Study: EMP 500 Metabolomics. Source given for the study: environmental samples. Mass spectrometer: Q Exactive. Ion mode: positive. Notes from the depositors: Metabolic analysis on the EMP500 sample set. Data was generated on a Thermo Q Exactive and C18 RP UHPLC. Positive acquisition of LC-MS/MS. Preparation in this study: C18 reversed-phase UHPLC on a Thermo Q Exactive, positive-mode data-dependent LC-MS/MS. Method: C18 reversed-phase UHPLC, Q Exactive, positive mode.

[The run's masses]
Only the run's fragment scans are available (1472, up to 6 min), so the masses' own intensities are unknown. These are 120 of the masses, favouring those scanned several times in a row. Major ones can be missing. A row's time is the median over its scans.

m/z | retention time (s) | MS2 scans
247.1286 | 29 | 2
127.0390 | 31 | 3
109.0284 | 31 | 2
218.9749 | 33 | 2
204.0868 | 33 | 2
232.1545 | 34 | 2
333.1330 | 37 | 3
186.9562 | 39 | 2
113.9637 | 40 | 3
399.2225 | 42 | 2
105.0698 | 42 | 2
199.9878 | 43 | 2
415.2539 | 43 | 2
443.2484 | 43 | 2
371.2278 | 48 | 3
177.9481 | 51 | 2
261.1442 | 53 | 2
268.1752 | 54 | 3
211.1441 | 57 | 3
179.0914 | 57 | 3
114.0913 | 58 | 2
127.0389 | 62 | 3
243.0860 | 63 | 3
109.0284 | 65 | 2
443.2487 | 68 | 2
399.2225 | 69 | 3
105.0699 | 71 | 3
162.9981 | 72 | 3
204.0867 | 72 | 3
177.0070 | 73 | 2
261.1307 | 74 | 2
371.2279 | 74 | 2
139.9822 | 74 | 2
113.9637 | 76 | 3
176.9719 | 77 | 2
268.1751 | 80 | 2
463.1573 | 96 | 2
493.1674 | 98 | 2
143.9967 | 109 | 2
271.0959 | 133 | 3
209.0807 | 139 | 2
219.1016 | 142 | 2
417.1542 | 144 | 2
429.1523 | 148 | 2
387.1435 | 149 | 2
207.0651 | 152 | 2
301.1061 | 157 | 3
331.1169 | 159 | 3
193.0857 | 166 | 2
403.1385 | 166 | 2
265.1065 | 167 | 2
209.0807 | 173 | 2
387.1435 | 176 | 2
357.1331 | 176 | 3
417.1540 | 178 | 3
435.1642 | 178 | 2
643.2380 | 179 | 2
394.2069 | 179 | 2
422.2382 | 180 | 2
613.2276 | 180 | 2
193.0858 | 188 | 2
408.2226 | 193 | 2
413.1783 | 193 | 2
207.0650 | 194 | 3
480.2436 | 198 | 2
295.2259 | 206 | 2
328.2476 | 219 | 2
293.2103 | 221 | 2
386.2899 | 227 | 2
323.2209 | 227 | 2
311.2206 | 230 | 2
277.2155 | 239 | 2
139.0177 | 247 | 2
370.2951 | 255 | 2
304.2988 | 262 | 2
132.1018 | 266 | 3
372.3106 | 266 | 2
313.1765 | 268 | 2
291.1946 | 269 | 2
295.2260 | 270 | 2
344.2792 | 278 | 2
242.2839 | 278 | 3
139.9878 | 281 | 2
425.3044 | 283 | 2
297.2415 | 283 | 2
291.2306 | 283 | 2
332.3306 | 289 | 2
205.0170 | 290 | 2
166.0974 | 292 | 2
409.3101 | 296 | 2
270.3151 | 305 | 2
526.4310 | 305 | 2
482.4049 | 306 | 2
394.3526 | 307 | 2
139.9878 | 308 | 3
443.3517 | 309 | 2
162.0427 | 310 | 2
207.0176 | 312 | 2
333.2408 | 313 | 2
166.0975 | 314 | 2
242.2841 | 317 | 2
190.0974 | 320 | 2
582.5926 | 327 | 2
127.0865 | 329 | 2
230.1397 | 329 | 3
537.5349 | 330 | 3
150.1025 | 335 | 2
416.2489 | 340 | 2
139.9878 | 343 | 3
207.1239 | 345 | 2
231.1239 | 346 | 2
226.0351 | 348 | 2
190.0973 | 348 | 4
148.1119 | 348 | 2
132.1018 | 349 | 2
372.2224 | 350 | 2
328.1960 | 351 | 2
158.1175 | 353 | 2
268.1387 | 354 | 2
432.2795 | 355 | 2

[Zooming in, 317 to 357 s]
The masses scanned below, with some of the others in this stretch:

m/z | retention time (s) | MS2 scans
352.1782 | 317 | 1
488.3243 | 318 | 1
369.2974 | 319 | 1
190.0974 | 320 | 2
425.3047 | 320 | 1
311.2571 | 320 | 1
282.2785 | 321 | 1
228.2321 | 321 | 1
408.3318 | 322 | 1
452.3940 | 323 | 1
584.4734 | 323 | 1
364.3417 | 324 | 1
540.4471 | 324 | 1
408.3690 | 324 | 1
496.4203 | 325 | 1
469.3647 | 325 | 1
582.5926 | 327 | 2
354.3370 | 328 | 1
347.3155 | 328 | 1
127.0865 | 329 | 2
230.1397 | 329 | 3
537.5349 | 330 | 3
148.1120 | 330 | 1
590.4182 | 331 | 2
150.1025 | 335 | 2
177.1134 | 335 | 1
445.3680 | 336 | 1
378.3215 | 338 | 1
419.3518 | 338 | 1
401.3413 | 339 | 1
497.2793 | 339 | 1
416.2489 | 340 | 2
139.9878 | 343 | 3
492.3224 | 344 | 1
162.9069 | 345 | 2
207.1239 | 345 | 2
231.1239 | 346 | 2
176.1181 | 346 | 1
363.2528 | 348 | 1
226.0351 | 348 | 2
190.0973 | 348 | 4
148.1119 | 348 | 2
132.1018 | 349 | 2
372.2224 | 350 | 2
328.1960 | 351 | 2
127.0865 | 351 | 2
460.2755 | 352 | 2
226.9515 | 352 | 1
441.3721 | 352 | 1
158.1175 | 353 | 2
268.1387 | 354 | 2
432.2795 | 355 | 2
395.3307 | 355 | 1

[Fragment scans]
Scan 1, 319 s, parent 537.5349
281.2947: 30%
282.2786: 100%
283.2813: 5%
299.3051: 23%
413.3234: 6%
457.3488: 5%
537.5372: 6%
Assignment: Tentatively N-[2-(hexadecanoylamino)ethyl]hexadecanamide, CCCCCCCCCCCCCCCC(=O)NCCNC(=O)CCCCCCCCCCCCCCC or a related isomer (C34H68N2O2, [M+H]+). Estimated probability 0.55. Likely class: Fatty Acyls.
Peak assignments: 281.2947: C18H37N2+ | 282.2786: C18H36NO+ | 299.3051: C18H39N2O+ | 537.5372: C34H69N2O2+ precursor

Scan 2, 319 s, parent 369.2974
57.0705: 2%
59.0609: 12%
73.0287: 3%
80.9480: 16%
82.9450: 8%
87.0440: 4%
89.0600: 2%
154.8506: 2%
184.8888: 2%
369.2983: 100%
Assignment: Tentative composition C20H42NaO4+. Another ion of the same compound would help confirm this.

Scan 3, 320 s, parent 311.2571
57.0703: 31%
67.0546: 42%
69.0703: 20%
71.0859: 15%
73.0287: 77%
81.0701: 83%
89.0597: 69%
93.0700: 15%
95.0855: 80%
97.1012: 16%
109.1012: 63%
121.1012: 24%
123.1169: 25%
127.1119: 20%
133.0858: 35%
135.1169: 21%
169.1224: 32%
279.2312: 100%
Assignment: Probably FA 18:2;O methyl ester, C19H34O3, as [M+H]+. Estimated probability 0.74.
Peak assignments: 57.0703: C4H9+ | 67.0546: C5H7+ | 69.0703: C5H9+ | 71.0859: C5H11+ | 73.0287: C3H5O2+ | 81.0701: C6H9+ | 93.0700: C7H9+ | 95.0855: C7H11+ | 97.1012: C7H13+ | 109.1012: C8H13+ | 121.1012: C9H13+ | 123.1169: C9H15+ | 127.1119: C8H15O+ | 135.1169: C10H15+ | 169.1224: C10H17O2+ | 279.2312: C18H31O2+ loss of CH4O

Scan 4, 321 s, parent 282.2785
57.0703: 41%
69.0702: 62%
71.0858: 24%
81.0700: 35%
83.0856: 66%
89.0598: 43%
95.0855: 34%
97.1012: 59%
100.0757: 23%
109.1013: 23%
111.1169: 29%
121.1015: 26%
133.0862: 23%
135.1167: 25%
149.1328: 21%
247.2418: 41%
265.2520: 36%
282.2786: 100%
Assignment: Ion formula C18H36NO+; adduct and structure open. Estimated probability 1.00. Likely class: Fatty Acyls. May be an in-source fragment.
Peak assignments: 57.0703: C4H9+ | 69.0702: C5H9+ | 71.0858: C5H11+ | 81.0700: C6H9+ | 83.0856: C6H11+ | 95.0855: C7H11+ | 97.1012: C7H13+ | 100.0757: C5H10NO+ | 109.1013: C8H13+ | 111.1169: C8H15+ | 121.1015: C9H13+ | 135.1167: C10H15+ | 149.1328: C11H17+ | 247.2418: C18H31+ loss of H2O + NH3 | 265.2520: C18H33O+ loss of NH3 | 282.2786: C18H36NO+ precursor

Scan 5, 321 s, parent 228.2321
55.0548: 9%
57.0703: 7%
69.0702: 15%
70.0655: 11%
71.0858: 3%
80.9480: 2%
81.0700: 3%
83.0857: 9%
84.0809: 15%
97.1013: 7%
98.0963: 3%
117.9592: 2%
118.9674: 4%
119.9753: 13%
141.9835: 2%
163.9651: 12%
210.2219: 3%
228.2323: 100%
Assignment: C14H30NO+; most likely C14H29NO as [M+H]+. No structure assigned. Estimated probability 0.89.
Peak assignments: 55.0548: C4H7+ | 57.0703: C4H9+ | 69.0702: C5H9+ | 70.0655: C4H8N+ | 71.0858: C5H11+ | 81.0700: C6H9+ | 83.0857: C6H11+ | 84.0809: C5H10N+ | 97.1013: C7H13+ | 98.0963: C6H12N+ | 210.2219: C14H28N+ loss of H2O | 228.2323: C14H30NO+ precursor

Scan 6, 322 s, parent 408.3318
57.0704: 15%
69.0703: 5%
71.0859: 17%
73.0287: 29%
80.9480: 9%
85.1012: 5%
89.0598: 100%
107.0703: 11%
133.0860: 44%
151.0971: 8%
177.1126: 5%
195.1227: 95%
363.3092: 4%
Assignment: Tentatively 2-[2-[2-(2-dodecoxyethoxy)ethoxy]ethoxy]ethyl formate, CCCCCCCCCCCCOCCOCCOCCOCCOC=O or a related isomer (C21H42O6, [M+NH4]+). Estimated probability 0.70. Likely class: Carboxylic acids and derivatives.
Peak assignments: 57.0704: C4H9+ | 69.0703: C5H9+ | 71.0859: C5H11+ | 73.0287: C3H5O2+ | 85.1012: C6H13+ | 107.0703: C4H11O3+ | 151.0971: C6H15O4+ | 195.1227: C8H19O5+

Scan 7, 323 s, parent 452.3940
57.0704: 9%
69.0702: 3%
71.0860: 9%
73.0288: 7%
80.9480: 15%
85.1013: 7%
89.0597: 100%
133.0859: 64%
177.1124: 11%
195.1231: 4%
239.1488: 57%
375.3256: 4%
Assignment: Likely CCCCCCCCCCCCCCOCCOCCOCCOCCOCCO or a close isomer (C24H50O6, [M+NH4]+). Estimated probability 0.73. Likely class: Organooxygen compounds.
Peak assignments: 57.0704: C4H9+ | 71.0860: C5H11+ | 73.0288: C3H5O2+ | 85.1013: C6H13+ | 239.1488: C10H23O6+

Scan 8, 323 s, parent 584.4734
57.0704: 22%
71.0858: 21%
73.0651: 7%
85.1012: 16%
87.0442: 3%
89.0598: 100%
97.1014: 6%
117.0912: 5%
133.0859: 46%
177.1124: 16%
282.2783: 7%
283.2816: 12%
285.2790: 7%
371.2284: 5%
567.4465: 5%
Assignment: Tentatively CCCCCCCCCCCCCCOCCOCCOCCOCCOCCOCCOCCOCCO or a related isomer (C30H62O9, [M+NH4]+). Estimated probability 0.59. Likely class: Organooxygen compounds.
Peak assignments: 57.0704: C4H9+ | 71.0858: C5H11+ | 73.0651: C4H9O+ | 85.1012: C6H13+ | 89.0598: C4H9O2+ | 97.1014: C7H13+ | 117.0912: C6H13O2+ | 133.0859: C6H13O3+ | 177.1124: C8H17O4+ | 282.2783: C18H36NO+ | 285.2790: C18H37O2+ | 371.2284: C16H35O9+ | 567.4465: C30H63O9+ loss of NH3

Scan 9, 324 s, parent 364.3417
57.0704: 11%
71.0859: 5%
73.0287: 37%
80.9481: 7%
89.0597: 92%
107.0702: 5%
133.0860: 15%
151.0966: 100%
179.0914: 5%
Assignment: Likely 2-[2-(2-tetradecoxyethoxy)ethoxy]ethanol, CCCCCCCCCCCCCCOCCOCCOCCO or a close isomer (C20H42O4, [M+NH4]+). Estimated probability 0.71. Likely class: Organooxygen compounds.
Peak assignments: 57.0704: C4H9+ | 71.0859: C5H11+ | 73.0287: C3H5O2+ | 107.0702: C4H11O3+ | 151.0966: C6H15O4+

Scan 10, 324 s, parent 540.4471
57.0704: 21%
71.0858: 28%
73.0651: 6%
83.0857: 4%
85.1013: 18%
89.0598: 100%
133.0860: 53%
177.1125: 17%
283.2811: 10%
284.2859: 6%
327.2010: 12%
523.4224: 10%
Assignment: C28H62NO8+; most likely C28H58O8 as [M+NH4]+. No structure assigned. Estimated probability 0.96. Likely class: Organooxygen compounds.
Peak assignments: 57.0704: C4H9+ | 71.0858: C5H11+ | 73.0651: C4H9O+ | 83.0857: C6H11+ | 85.1013: C6H13+ | 327.2010: C14H31O8+ | 523.4224: C28H59O8+ loss of NH3
Possible structures for C28H58O8 [M+NH4]+ (probability): CCCCCCCCCCCCCCOCCOCCOCCOCCOCCOCCOCCO 48% | not listed 52%

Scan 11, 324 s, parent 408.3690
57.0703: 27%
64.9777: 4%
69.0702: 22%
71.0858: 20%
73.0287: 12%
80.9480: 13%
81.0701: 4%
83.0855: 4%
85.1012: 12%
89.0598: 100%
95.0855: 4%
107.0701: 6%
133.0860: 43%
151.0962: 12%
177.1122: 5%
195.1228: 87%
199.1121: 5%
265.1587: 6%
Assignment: Tentatively 2-[2-[2-(2-tetradecoxyethoxy)ethoxy]ethoxy]ethanol, CCCCCCCCCCCCCCOCCOCCOCCOCCO or a related isomer (C22H46O5, [M+NH4]+). Estimated probability 0.54. Likely class: Organooxygen compounds.
Peak assignments: 57.0703: C4H9+ | 69.0702: C5H9+ | 71.0858: C5H11+ | 73.0287: C3H5O2+ | 85.1012: C6H13+ | 107.0701: C4H11O3+ | 151.0962: C6H15O4+ | 195.1228: C8H19O5+

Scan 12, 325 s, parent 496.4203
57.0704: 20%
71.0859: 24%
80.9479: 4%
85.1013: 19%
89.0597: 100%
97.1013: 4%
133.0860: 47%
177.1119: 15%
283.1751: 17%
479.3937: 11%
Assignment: Tentatively 3,6,9,12,15,18-Hexaoxadotriacontan-1-ol, CCCCCCCCCCCCCCOCCOCCOCCOCCOCCOCCO or a related isomer (C26H54O7, [M+NH4]+). Estimated probability 0.59. Likely class: Organooxygen compounds.
Peak assignments: 57.0704: C4H9+ | 71.0859: C5H11+ | 85.1013: C6H13+ | 283.1751: C12H27O7+ | 479.3937: C26H55O7+ loss of NH3

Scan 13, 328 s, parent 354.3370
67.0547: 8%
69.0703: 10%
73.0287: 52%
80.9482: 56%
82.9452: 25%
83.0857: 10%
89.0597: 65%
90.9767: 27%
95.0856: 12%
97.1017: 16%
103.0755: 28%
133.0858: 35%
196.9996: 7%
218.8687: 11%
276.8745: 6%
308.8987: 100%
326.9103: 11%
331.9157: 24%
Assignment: Ion formula C22H44NO2+; adduct and structure open. A better scan would help confirm this. Some main peaks are unassigned, so the spectrum may be mixed.

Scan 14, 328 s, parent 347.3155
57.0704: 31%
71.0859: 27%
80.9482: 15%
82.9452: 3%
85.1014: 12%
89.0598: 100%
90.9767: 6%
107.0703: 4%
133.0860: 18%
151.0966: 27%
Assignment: Comes out with scan 9, and together they fit one molecule, C20H42O4, as [M+NH4]+ there and [M+H]+ here. Likely 2-[2-(2-tetradecoxyethoxy)ethoxy]ethanol, CCCCCCCCCCCCCCOCCOCCOCCO or a close isomer (C20H42O4, [M+H]+). Estimated probability 0.71. Likely class: Organooxygen compounds.
Peak assignments: 57.0704: C4H9+ | 71.0859: C5H11+ | 85.1014: C6H13+ | 107.0703: C4H11O3+ | 151.0966: C6H15O4+

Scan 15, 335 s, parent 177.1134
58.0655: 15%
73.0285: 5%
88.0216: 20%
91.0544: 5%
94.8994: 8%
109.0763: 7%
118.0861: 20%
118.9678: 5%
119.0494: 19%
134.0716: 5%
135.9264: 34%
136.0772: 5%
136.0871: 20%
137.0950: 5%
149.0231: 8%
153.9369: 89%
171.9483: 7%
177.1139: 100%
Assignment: Tentative composition C9H13N4+. This spectrum alone may not be enough to confirm it.

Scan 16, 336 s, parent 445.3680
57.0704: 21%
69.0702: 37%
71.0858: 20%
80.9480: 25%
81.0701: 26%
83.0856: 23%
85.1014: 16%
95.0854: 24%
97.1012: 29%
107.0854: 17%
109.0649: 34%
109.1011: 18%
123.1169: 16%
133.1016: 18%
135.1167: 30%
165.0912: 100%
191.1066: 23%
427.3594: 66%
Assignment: Tentative composition C29H49O3+. Estimated probability 0.90.
Peak assignments: 57.0704: C4H9+ | 69.0702: C5H9+ | 71.0858: C5H11+ | 81.0701: C6H9+ | 83.0856: C6H11+ | 85.1014: C6H13+ | 95.0854: C7H11+ | 97.1012: C7H13+ | 107.0854: C8H11+ | 109.0649: C7H9O+ | 109.1011: C8H13+ | 123.1169: C9H15+ | 133.1016: C10H13+ | 135.1167: C10H15+ | 165.0912: C10H13O2+ | 191.1066: C12H15O2+ | 427.3594: C29H47O2+ loss of H2O

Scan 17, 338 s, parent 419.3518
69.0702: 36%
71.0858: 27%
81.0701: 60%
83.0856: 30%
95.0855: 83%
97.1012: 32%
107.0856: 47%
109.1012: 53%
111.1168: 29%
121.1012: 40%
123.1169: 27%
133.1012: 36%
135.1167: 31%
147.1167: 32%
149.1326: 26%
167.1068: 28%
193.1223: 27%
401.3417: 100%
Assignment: C27H47O3+; most likely C27H46O3 as [M+H]+. No structure assigned. Estimated probability 0.84.
Peak assignments: 69.0702: C5H9+ | 71.0858: C5H11+ | 81.0701: C6H9+ | 83.0856: C6H11+ | 95.0855: C7H11+ | 97.1012: C7H13+ | 107.0856: C8H11+ | 109.1012: C8H13+ | 111.1168: C8H15+ | 121.1012: C9H13+ | 123.1169: C9H15+ | 133.1012: C10H13+ | 135.1167: C10H15+ | 147.1167: C11H15+ | 149.1326: C11H17+ | 167.1068: C10H15O2+ | 193.1223: C12H17O2+ | 401.3417: C27H45O2+ loss of H2O
Possible structures for C27H46O3 [M+H]+ (probability): CC(C)CCCC(C)C1CCC2C3CCC4(O)C(O)C(=O)CCC4(C)C3CCC12C 5% | CC(C)CCCC(C)C1CCC2C3COC(=O)C4CC(O)CCC4(C)C3CCC12C 4% | CC(C)CCCC(C)C1CCC2C3CC=C(CC(=O)O)C(C)(CCO)C3CCC12C 3% | not listed 88%

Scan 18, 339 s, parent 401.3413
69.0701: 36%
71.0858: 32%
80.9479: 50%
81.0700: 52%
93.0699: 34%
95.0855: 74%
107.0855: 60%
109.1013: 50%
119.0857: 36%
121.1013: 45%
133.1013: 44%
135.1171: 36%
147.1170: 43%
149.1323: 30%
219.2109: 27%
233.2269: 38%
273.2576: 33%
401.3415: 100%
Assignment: Appears at about the same time as scan 17, and the two masses fit one molecule, C27H46O3, as [M+H]+ there and [M+H-H2O]+ here. The ion is then C27H45O2+.
Peak assignments: 69.0701: C5H9+ | 71.0858: C5H11+ | 81.0700: C6H9+ | 93.0699: C7H9+ | 95.0855: C7H11+ | 107.0855: C8H11+ | 109.1013: C8H13+ | 119.0857: C9H11+ | 121.1013: C9H13+ | 133.1013: C10H13+ | 135.1171: C10H15+ | 147.1170: C11H15+ | 149.1323: C11H17+ | 219.2109: C16H27+ | 233.2269: C17H29+ | 273.2576: C20H33+ | 401.3415: C27H45O2+ precursor
Possible structures for C27H44O2 [M+H]+ (probability): alfacalcidol, C=C1C(=CC=C2CCCC3(C)C2CCC3C(C)CCCC(C)C)CC(O)CC1O 31% | CC(C)CCCC(C)C1CCC2C3C(C)C=C4OC(=O)CCC4(C)C3CCC12C 4% | not listed 65%

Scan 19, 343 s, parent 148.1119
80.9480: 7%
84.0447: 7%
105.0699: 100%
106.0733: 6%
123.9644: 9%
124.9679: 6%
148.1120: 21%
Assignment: Ion formula C10H14N+; adduct and structure open. Estimated probability 0.99.
Peak assignments: 105.0699: C8H9+ loss of C2H5N | 148.1120: C10H14N+ precursor

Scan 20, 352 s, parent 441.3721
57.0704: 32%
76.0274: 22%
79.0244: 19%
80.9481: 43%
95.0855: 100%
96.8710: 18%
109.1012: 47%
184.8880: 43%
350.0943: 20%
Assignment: Ion formula C30H49O2+; adduct and structure open. Estimated probability 0.91.
Peak assignments: 57.0704: C4H9+ | 95.0855: C7H11+ | 109.1012: C8H13+
Possible structures for C30H50O3 [M+H-H2O]+ (probability): ocotillone, CC(C)(O)C1CCC(C)(C2CCC3(C)C2CCC2C4(C)CCC(=O)C(C)(C)C4CCC23C)O1 19% | not listed 81%

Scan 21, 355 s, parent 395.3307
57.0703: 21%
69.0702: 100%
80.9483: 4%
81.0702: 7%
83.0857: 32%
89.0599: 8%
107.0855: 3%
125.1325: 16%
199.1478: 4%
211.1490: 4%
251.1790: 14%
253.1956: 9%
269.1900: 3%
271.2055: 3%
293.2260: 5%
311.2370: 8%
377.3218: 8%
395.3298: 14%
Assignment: Ion formula C28H43O+; adduct and structure open. Estimated probability 1.00. Likely class: Steroids and steroid derivatives.
Peak assignments: 57.0703: C4H9+ | 69.0702: C5H9+ | 81.0702: C6H9+ | 83.0857: C6H11+ | 125.1325: C9H17+ | 251.1790: C19H23+ | 253.1956: C19H25+ | 293.2260: C22H29+ | 311.2370: C22H31O+ loss of C6H12 | 377.3218: C28H41+ loss of H2O | 395.3298: C28H43O+ precursor

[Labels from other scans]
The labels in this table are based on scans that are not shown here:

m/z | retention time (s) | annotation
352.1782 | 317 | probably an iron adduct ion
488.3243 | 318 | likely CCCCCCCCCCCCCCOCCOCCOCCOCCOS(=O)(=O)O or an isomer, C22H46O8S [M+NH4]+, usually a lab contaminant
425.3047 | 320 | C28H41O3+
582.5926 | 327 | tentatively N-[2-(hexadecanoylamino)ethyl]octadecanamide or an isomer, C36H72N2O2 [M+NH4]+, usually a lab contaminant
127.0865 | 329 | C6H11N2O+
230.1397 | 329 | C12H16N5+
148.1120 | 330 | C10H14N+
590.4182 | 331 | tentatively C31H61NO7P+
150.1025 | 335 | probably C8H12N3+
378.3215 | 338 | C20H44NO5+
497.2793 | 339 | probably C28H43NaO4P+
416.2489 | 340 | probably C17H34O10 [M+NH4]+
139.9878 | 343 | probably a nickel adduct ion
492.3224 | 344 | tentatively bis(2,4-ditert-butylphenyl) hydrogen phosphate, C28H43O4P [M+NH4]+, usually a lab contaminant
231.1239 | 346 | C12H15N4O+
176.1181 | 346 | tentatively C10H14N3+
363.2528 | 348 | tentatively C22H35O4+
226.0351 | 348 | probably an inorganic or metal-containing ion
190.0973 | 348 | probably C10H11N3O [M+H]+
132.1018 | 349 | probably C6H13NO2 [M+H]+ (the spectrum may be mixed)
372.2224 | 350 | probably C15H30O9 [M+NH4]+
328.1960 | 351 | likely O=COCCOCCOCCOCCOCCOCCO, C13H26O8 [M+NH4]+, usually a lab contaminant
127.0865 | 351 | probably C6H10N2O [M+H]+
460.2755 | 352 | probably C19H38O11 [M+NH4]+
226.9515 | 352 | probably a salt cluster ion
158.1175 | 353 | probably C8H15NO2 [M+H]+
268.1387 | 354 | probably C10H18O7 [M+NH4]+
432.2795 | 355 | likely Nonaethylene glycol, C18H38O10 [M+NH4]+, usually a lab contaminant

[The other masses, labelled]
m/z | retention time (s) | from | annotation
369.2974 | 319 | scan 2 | tentatively C20H42NaO4+
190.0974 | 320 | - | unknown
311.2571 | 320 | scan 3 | likely FA 18:2;O methyl ester, C19H34O3 [M+H]+
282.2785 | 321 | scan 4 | C18H36NO+
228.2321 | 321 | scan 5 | probably C14H29NO [M+H]+
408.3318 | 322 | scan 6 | tentatively 2-[2-[2-(2-dodecoxyethoxy)ethoxy]ethoxy]ethyl formate or an isomer, C21H42O6 [M+NH4]+, usually a lab contaminant
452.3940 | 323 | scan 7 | likely CCCCCCCCCCCCCCOCCOCCOCCOCCOCCO or an isomer, C24H50O6 [M+NH4]+, usually a lab contaminant
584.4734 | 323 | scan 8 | tentatively CCCCCCCCCCCCCCOCCOCCOCCOCCOCCOCCOCCOCCO or an isomer, C30H62O9 [M+NH4]+, usually a lab contaminant
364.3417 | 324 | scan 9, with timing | probably [M+NH4]+ of the molecule that gives 347.3155 (likely 2-[2-(2-tetradecoxyethoxy)ethoxy]ethanol or an isomer), usually a lab contaminant
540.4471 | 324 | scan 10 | probably C28H58O8 [M+NH4]+, in a PEG-type series, so probably a contaminant
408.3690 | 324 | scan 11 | tentatively 2-[2-[2-(2-tetradecoxyethoxy)ethoxy]ethoxy]ethanol or an isomer, C22H46O5 [M+NH4]+, usually a lab contaminant
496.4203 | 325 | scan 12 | tentatively 3,6,9,12,15,18-Hexaoxadotriacontan-1-ol or an isomer, C26H54O7 [M+NH4]+, usually a lab contaminant
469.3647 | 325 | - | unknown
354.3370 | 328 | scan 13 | probably C22H44NO2+ (the spectrum may be mixed)
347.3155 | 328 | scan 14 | likely 2-[2-(2-tetradecoxyethoxy)ethoxy]ethanol or an isomer, C20H42O4 [M+H]+, usually a lab contaminant
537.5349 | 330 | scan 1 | tentatively N-[2-(hexadecanoylamino)ethyl]hexadecanamide or an isomer, C34H68N2O2 [M+H]+, usually a lab contaminant
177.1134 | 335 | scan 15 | tentatively C9H13N4+
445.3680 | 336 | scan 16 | tentatively C29H49O3+
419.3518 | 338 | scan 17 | probably C27H46O3 [M+H]+
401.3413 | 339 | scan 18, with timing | probably [M+H-H2O]+ of the molecule that gives 419.3518 (C27H46O3)
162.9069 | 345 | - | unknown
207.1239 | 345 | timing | probably [M+NH4]+ of the molecule that gives 190.0973 (C10H11N3O)
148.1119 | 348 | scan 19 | C10H14N+
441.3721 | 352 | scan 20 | C30H49O2+
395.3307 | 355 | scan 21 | C28H43O+

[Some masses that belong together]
- At 328 s, 2 masses probably come from one molecule, likely 2-[2-(2-tetradecoxyethoxy)ethoxy]ethanol or an isomer (C20H42O4), usually a lab contaminant: 347.3155 [M+H]+ and 364.3417 [M+NH4]+.
- At 338 s, 2 masses probably come from one molecule, C27H46O3: 419.3518 [M+H]+ and 401.3413 [M+H-H2O]+.
- At 348 s, 2 masses probably come from one molecule, C10H11N3O: 190.0973 [M+H]+ and 207.1239 [M+NH4]+.